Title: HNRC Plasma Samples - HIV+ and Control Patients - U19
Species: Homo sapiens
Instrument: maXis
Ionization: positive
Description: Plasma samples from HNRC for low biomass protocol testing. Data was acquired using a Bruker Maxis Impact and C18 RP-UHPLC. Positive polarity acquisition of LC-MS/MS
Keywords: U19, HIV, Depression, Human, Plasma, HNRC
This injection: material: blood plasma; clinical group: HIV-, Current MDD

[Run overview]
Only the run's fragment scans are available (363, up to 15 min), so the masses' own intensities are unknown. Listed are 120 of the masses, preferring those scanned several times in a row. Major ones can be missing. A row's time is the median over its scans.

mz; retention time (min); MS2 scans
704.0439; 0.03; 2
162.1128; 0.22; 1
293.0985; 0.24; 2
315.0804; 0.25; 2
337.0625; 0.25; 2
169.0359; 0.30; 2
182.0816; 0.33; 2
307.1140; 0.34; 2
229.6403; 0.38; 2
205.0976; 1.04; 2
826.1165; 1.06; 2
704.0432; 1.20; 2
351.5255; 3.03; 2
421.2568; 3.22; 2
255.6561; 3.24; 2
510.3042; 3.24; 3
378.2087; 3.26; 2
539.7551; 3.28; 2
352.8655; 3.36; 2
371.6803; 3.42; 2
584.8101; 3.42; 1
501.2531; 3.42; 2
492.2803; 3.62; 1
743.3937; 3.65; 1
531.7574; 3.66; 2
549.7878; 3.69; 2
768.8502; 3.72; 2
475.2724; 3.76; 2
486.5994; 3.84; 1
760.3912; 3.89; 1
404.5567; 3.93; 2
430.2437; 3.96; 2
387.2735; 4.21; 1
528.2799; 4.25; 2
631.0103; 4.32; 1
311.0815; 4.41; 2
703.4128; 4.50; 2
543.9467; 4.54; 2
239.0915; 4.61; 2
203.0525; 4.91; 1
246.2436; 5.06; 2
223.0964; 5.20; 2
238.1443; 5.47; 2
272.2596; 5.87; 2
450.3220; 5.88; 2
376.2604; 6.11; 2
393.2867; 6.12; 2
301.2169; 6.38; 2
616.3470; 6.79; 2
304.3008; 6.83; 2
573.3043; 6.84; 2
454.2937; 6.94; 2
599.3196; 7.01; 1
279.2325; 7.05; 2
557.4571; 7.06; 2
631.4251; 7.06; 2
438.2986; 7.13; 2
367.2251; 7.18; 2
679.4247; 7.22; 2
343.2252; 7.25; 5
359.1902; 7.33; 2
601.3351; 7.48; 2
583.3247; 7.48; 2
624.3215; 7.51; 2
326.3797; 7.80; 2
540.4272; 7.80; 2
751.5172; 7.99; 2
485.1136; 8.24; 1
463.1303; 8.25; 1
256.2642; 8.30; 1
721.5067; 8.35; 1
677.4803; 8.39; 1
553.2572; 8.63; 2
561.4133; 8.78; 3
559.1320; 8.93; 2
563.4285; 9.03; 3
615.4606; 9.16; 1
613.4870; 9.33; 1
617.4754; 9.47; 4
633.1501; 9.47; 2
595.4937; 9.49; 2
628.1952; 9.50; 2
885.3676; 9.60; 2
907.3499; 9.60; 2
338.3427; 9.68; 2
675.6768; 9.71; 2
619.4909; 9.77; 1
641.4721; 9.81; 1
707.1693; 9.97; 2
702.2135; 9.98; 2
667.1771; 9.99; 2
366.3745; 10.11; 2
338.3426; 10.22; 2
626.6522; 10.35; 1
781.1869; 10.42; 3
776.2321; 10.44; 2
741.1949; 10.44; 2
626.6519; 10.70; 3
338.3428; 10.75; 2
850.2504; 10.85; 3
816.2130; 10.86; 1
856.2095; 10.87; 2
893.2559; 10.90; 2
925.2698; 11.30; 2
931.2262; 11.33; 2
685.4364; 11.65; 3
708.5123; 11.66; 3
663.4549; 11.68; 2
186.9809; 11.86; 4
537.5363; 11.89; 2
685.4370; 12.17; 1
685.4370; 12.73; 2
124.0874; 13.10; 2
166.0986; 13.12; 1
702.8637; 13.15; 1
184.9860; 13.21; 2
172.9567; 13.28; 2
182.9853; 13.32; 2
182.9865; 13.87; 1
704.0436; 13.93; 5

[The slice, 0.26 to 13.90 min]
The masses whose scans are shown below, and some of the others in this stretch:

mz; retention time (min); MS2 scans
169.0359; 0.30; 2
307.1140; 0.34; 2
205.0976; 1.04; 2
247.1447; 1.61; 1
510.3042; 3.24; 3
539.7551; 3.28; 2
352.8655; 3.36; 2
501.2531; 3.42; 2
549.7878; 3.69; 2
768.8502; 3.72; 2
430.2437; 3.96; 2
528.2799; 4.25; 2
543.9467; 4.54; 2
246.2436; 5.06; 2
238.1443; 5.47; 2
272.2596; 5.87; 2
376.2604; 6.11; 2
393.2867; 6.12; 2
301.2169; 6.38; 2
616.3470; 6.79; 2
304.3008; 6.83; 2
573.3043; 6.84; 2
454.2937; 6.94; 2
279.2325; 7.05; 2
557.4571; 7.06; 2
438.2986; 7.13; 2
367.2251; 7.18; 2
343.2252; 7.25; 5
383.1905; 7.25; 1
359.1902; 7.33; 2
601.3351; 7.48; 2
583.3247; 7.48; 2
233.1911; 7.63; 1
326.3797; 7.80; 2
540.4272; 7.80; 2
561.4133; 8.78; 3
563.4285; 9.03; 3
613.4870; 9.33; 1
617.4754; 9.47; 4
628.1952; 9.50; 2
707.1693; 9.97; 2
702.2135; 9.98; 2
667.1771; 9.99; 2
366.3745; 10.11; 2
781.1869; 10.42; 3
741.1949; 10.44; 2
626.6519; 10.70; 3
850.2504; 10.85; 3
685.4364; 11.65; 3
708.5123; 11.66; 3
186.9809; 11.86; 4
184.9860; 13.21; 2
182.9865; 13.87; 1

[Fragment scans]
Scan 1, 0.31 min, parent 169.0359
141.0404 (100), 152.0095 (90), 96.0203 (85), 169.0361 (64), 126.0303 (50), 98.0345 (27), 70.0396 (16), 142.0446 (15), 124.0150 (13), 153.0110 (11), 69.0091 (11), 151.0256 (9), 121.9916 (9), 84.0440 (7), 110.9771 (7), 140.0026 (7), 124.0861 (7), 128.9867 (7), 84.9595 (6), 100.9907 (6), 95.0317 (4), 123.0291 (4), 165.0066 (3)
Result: [M+H]+ of C5H4N4O3, probably Uric acid, O=c1[nH]c(=O)c2[nH]c(O)nc2[nH]1. Confidence 0.85. Class: Imidazopyrimidines.
Possible structures for C5H4N4O3 [M+H]+ (probability): Uric acid, O=c1[nH]c(=O)c2[nH]c(O)nc2[nH]1 (0.85); 2,4-dihydro-1H-pyrazolo[4,3-d]pyrimidine-3,5,7-trione, O=c1[nH]c(=O)c2[nH][nH]c(=O)c2[nH]1 (0.04); other (0.11)
Peak assignments: 69.0091 C2HN2O+; 96.0203 C3H2N3O+; 98.0345 C3H4N3O+; 124.0150 C4H2N3O2+; 126.0303 C4H4N3O2+; 141.0404 C4H5N4O2+; 151.0256 C5H3N4O2+; 169.0361 C5H5N4O3+ precursor

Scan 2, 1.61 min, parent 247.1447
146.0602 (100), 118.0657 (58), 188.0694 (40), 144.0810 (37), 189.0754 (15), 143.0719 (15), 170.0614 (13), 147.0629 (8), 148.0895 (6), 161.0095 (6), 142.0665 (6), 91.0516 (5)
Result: Best ion formula, uncertain: C14H19N2O2+. This spectrum alone may not be enough to confirm it. Confidence 0.81.
Peak assignments: 118.0657 C8H8N+; 144.0810 C10H10N+; 146.0602 C9H8NO+; 170.0614 C11H8NO+

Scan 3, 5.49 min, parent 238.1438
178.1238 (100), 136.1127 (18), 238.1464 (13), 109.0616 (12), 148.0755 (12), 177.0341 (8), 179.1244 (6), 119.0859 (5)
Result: Ion C13H20NO3+, likely [M+H]+ of C13H19NO3; structure open. Confidence 0.85.
Peak assignments: 119.0859 C9H11+; 136.1127 C9H14N+; 148.0755 C9H10NO+; 178.1238 C11H16NO+; 238.1464 C13H20NO3+ precursor

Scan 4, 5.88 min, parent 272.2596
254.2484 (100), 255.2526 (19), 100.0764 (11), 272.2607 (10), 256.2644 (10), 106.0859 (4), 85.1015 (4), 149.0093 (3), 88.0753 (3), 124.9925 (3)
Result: Ion C16H34NO2+, likely [M+H]+ of C16H33NO2; structure open. Confidence 0.79.
Possible structures for C16H33NO2 [M+H]+ (probability): CCCCCCCCCCCCN1CCOC(O)C1 (in silico) (0.11); other (0.89)
Peak assignments: 100.0764 C5H10NO+; 106.0859 C4H12NO2+; 254.2484 C16H32NO+; 272.2607 C16H34NO2+ precursor

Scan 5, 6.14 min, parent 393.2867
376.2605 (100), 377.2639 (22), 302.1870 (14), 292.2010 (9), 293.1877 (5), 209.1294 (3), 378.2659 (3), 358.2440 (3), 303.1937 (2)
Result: Tentatively CC(C)(C)C(=O)Nc1cc(NC(=O)C(C)(C)C)cc(NC(=O)C(C)(C)C)c1 (C21H33N3O3, [M+NH4]+). Confidence 0.67. Class: Benzene and substituted derivatives.
Possible structures for C21H33N3O3 [M+NH4]+ (probability): CC(C)(C)C(=O)Nc1cc(NC(=O)C(C)(C)C)cc(NC(=O)C(C)(C)C)c1 (0.67); N-[3,5-bis(2-methylbutanoylamino)phenyl]-2-methylbutanamide, CCC(C)C(=O)Nc1cc(NC(=O)C(C)CC)cc(NC(=O)C(C)CC)c1 (0.05); other (0.28)
Peak assignments: 293.1877 C16H25N2O3+; 376.2605 C21H34N3O3+

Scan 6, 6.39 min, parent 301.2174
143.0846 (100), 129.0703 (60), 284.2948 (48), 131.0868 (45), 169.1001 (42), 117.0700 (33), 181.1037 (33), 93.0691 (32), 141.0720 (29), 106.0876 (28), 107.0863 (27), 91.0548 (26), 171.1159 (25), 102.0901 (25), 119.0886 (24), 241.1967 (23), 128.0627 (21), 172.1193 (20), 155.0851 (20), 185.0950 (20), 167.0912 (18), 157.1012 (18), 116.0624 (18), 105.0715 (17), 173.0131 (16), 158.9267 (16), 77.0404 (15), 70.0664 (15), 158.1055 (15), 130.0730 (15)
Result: Mass differences fit C2H4O2 to 241.1967. Fragments with one fitting formula: 157.1012 C12H13+, 129.0703 C10H9+, 117.0700 C9H9+, 107.0863 C8H11+, 91.0548 C7H7+. Possible markers: 91.0548 (benzyl or tropylium). No confident formula. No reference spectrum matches.

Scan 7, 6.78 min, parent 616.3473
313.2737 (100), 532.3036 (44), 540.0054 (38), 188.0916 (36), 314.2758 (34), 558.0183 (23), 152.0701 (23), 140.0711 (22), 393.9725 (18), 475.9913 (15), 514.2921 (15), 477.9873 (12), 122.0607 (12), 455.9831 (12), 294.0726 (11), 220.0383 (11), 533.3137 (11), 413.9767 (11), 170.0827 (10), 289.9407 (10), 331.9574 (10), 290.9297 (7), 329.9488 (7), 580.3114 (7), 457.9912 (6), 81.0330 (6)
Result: Ion C27H55NO12P+, likely [M+H]+ of C27H54NO12P; structure open. Confidence 0.87. Class: Glycerophospholipids. A better scan would help confirm this.
Possible structures for C27H54NO12P [M+H]+ (probability): CCCCCCCCCCCCCCCC(=O)OCC(O)COP(=O)(O)OCCNCC1(O)OCC(O)C(O)C1O (0.26); CCCCCCCCCCCCCCCC(=O)OC(CO)COP(=O)(O)OCCNCC1(O)OCC(O)C(O)C1O (0.17); other (0.57)
Peak assignments: 81.0330 C5H5O+; 122.0607 C7H8NO+; 140.0711 C7H10NO2+; 152.0701 C8H10NO2+; 188.0916 C8H14NO4+; 220.0383 C7H11NO5P+; 313.2737 C19H37O3+; 532.3036 C26H47NO8P+; 533.3137 C26H48NO8P+•

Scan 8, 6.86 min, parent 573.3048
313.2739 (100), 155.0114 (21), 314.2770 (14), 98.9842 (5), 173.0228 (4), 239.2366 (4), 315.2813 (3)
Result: Probably LPI 16:0, C25H49O12P, as [M+H]+. Confidence 0.90.
Peak assignments: 98.9842 H4O4P+; 155.0114 C3H8O5P+; 313.2739 C19H37O3+

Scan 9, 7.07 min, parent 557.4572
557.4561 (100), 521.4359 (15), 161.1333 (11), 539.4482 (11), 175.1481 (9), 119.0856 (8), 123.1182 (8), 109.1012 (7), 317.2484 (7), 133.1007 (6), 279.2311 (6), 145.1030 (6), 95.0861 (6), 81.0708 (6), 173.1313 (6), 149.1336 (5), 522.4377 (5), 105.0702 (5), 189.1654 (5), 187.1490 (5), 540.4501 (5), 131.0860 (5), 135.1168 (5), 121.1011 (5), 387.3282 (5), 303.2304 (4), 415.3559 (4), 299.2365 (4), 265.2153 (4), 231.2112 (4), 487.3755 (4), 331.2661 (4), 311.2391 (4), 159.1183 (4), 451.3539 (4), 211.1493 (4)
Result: Best ion formula, uncertain: C36H61O4+. Confidence 0.81.
Peak assignments: 81.0708 C6H9+; 95.0861 C7H11+; 105.0702 C8H9+; 109.1012 C8H13+; 119.0856 C9H11+; 121.1011 C9H13+; 131.0860 C10H11+; 133.1007 C10H13+; 135.1168 C10H15+; 149.1336 C11H17+; 161.1333 C12H17+; 175.1481 C13H19+; 187.1490 C14H19+; 211.1493 C16H19+; 231.2112 C17H27+; 317.2484 C21H33O2+; 387.3282 C26H43O2+; 521.4359 C36H57O2+; 539.4482 C36H59O3+; 557.4561 C36H61O4+ precursor

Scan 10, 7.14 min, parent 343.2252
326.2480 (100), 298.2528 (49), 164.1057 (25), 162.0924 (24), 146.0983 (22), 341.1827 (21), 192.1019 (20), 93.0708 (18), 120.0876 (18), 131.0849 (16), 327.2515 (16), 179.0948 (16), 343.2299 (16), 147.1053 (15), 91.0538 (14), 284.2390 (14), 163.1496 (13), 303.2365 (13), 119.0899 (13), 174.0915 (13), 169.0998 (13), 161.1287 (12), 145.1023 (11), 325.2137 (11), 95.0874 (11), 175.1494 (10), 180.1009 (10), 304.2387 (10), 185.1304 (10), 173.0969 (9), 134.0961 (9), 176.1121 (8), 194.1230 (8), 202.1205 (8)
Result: Best ion formula, uncertain: C20H32NaO3+. Some main peaks are unassigned, so the spectrum may be mixed.

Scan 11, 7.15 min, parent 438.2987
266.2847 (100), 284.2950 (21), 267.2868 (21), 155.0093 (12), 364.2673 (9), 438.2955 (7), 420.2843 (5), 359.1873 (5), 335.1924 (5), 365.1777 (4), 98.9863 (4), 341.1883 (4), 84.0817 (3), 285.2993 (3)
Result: Tentative formulas, best first: C21H45NO6P+, score 0.72. Top candidate: [M+H]+ of C21H44NO6P. Assuming C21H45NO6P+: peaks explained: 284.2950 C18H38NO+, 266.2847 C18H36N+. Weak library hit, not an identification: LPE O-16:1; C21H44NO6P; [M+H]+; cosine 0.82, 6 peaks.

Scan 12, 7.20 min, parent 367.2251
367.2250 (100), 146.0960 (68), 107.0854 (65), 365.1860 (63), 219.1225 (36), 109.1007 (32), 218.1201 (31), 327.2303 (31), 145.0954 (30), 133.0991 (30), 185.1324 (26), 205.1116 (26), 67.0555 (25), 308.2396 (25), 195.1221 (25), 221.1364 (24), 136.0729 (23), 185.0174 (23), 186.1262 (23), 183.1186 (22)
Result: Best ion formula, uncertain: C22H32NaO3+. A better scan would help confirm this. Some main peaks are unassigned, so the spectrum may be mixed.

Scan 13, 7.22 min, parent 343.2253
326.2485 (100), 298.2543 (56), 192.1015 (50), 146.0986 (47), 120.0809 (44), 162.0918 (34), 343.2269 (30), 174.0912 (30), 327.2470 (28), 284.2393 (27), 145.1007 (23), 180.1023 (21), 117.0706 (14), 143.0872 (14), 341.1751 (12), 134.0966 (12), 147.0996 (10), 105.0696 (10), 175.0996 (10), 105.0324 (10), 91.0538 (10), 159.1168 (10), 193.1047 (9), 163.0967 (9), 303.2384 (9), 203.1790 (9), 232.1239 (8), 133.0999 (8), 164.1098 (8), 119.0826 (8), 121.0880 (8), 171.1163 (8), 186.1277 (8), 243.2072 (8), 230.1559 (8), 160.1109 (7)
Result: Fragments with one fitting formula: 159.1168 C12H15+, 134.0966 C9H12N+, 120.0809 C8H10N+, 117.0706 C9H9+, 105.0696 C8H9+. Possible markers: 120.0809 (phenylalanine immonium). No confident formula. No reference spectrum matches.

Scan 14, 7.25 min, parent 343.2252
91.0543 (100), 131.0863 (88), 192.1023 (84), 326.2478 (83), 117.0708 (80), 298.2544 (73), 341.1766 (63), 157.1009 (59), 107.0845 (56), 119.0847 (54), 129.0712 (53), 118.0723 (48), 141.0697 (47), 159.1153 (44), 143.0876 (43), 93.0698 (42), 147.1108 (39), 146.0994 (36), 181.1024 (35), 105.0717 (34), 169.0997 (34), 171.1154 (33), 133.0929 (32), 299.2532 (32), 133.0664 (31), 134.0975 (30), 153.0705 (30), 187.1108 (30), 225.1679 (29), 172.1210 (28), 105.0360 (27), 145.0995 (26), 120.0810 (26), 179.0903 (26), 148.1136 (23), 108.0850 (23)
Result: Fragments with one fitting formula: 141.0697 C11H9+, 131.0863 C10H11+, 120.0810 C8H10N+, 93.0698 C7H9+, 91.0543 C7H7+. Possible markers: 120.0810 (phenylalanine immonium), 91.0543 (benzyl or tropylium). No confident formula. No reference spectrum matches.

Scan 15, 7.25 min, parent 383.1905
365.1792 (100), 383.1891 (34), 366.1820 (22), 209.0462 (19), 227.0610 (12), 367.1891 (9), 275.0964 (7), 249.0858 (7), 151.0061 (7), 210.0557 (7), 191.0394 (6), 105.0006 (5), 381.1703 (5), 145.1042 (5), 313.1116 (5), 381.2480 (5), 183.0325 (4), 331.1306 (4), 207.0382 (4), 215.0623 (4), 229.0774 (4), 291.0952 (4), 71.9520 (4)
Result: Mass differences fit H2O to 365.1792. Tentative formulas, best first: C15H28N4NaO6+, score 0.22. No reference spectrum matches.

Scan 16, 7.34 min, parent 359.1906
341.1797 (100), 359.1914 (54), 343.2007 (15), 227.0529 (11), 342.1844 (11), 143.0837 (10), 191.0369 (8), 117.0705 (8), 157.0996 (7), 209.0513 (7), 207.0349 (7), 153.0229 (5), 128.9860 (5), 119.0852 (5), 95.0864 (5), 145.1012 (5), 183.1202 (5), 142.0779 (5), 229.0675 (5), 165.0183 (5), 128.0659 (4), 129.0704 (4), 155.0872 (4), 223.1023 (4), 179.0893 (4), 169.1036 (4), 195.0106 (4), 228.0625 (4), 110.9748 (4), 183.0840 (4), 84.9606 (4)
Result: Mass differences fit H2O to 341.1797. Fragments with one fitting formula: 117.0705 C9H9+. No confident formula. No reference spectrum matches.

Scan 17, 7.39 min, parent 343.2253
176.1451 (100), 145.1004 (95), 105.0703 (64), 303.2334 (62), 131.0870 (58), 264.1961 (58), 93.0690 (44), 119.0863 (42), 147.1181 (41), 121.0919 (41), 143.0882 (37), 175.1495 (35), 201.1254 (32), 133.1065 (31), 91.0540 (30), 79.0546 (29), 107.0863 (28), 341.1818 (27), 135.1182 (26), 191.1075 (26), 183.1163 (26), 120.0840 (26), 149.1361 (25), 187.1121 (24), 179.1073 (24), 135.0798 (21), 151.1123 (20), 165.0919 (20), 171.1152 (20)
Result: Best ion formula, uncertain: C20H32NaO3+. A better scan would help confirm this.

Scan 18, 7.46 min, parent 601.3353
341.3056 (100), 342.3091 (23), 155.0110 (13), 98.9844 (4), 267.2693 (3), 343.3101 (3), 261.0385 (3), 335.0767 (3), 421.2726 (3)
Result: Probably LPI 18:0, C27H53O12P, as [M+H]+. Confidence 0.78.
Peak assignments: 98.9844 H4O4P+; 155.0110 C3H8O5P+; 341.3056 C21H41O3+

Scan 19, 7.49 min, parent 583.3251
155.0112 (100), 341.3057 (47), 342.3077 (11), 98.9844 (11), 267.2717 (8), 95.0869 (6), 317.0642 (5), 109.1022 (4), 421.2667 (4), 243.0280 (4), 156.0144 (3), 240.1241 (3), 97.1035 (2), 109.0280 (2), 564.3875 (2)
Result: Probably LPI 18:0, C27H53O12P, as [M+H-H2O]+. Confidence 0.78.
Peak assignments: 98.9844 H4O4P+; 109.1022 C8H13+; 155.0112 C3H8O5P+; 317.0642 C9H18O10P+; 341.3057 C21H41O3+

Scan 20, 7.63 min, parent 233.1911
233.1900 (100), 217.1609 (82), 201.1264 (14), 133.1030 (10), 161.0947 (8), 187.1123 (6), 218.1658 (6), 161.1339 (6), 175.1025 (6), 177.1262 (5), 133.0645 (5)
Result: Best ion formula, uncertain: C16H25O+. This spectrum alone may not be enough to confirm it. Some main peaks are unassigned, so the spectrum may be mixed.

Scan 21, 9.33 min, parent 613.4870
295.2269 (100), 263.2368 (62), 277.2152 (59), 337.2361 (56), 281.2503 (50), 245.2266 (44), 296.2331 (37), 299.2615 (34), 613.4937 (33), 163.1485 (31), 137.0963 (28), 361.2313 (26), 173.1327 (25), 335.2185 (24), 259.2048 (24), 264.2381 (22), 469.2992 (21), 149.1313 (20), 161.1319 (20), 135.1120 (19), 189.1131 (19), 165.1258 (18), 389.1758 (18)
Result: Fragments with one fitting formula: 173.1327 C13H17+, 163.1485 C12H19+, 137.0963 C9H13O+. No confident formula. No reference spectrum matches.

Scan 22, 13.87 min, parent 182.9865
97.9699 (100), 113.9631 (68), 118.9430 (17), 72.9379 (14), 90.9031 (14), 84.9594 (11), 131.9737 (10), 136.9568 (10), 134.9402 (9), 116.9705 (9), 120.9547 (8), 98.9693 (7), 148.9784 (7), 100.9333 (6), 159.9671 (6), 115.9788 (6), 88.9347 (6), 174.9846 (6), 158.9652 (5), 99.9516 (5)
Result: Likely inorganic or metal-containing ion. Confidence 0.80.

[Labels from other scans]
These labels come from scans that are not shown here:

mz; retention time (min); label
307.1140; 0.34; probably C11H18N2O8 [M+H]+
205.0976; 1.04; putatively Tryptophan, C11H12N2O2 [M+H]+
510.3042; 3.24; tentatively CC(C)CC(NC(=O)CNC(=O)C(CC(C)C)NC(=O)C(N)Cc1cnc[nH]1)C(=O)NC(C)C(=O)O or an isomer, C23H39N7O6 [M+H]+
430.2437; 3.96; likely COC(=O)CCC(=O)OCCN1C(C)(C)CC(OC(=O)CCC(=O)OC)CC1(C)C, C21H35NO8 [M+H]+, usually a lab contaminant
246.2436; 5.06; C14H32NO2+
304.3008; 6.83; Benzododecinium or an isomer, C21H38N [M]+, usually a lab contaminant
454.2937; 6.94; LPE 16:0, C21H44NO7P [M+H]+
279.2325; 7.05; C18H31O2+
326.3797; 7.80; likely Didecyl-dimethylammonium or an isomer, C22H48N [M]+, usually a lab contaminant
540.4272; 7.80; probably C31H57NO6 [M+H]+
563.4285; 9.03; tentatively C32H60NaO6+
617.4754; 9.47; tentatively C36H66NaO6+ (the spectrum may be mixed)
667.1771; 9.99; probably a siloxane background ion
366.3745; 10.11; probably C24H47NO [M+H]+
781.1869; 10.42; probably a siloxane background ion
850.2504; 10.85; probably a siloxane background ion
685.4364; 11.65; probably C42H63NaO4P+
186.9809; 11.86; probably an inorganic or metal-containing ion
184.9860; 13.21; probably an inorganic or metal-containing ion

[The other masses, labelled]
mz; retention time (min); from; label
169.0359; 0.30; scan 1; likely Uric acid, C5H4N4O3 [M+H]+
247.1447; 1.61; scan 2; tentatively C14H19N2O2+
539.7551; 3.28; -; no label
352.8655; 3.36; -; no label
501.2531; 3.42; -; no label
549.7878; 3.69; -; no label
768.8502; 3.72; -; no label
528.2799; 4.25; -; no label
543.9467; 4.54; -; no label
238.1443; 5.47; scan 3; probably C13H19NO3 [M+H]+
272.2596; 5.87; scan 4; probably C16H33NO2 [M+H]+
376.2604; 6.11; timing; probably [M+H]+ of the molecule that gives 393.2867 (C21H33N3O3), usually a lab contaminant
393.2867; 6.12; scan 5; tentatively CC(C)(C)C(=O)Nc1cc(NC(=O)C(C)(C)C)cc(NC(=O)C(C)(C)C)c1, C21H33N3O3 [M+NH4]+, usually a lab contaminant
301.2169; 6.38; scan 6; no label
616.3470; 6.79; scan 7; probably C27H54NO12P [M+H]+
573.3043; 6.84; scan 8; likely LPI 16:0, C25H49O12P [M+H]+
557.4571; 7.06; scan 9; tentatively C36H61O4+
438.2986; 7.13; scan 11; no label
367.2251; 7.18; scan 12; tentatively C22H32NaO3+ (the spectrum may be mixed)
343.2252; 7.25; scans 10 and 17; tentatively C20H32NaO3+ (the spectrum may be mixed)
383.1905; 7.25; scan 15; no label
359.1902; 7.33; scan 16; no label
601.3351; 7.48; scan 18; likely LPI 18:0, C27H53O12P [M+H]+
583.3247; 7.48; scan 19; likely LPI 18:0, C27H53O12P [M+H-H2O]+
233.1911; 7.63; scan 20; tentatively C16H25O+ (the spectrum may be mixed)
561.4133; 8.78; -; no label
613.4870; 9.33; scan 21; no label
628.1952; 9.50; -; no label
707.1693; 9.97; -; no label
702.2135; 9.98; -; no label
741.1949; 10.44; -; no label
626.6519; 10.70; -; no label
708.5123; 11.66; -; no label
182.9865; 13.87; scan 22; probably an inorganic or metal-containing ion

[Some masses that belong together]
- At 6.12 min, 2 masses probably come from one molecule, tentatively CC(C)(C)C(=O)Nc1cc(NC(=O)C(C)(C)C)cc(NC(=O)C(C)(C)C)c1 (C21H33N3O3), usually a lab contaminant: 393.2867 [M+NH4]+ and 376.2604 [M+H]+.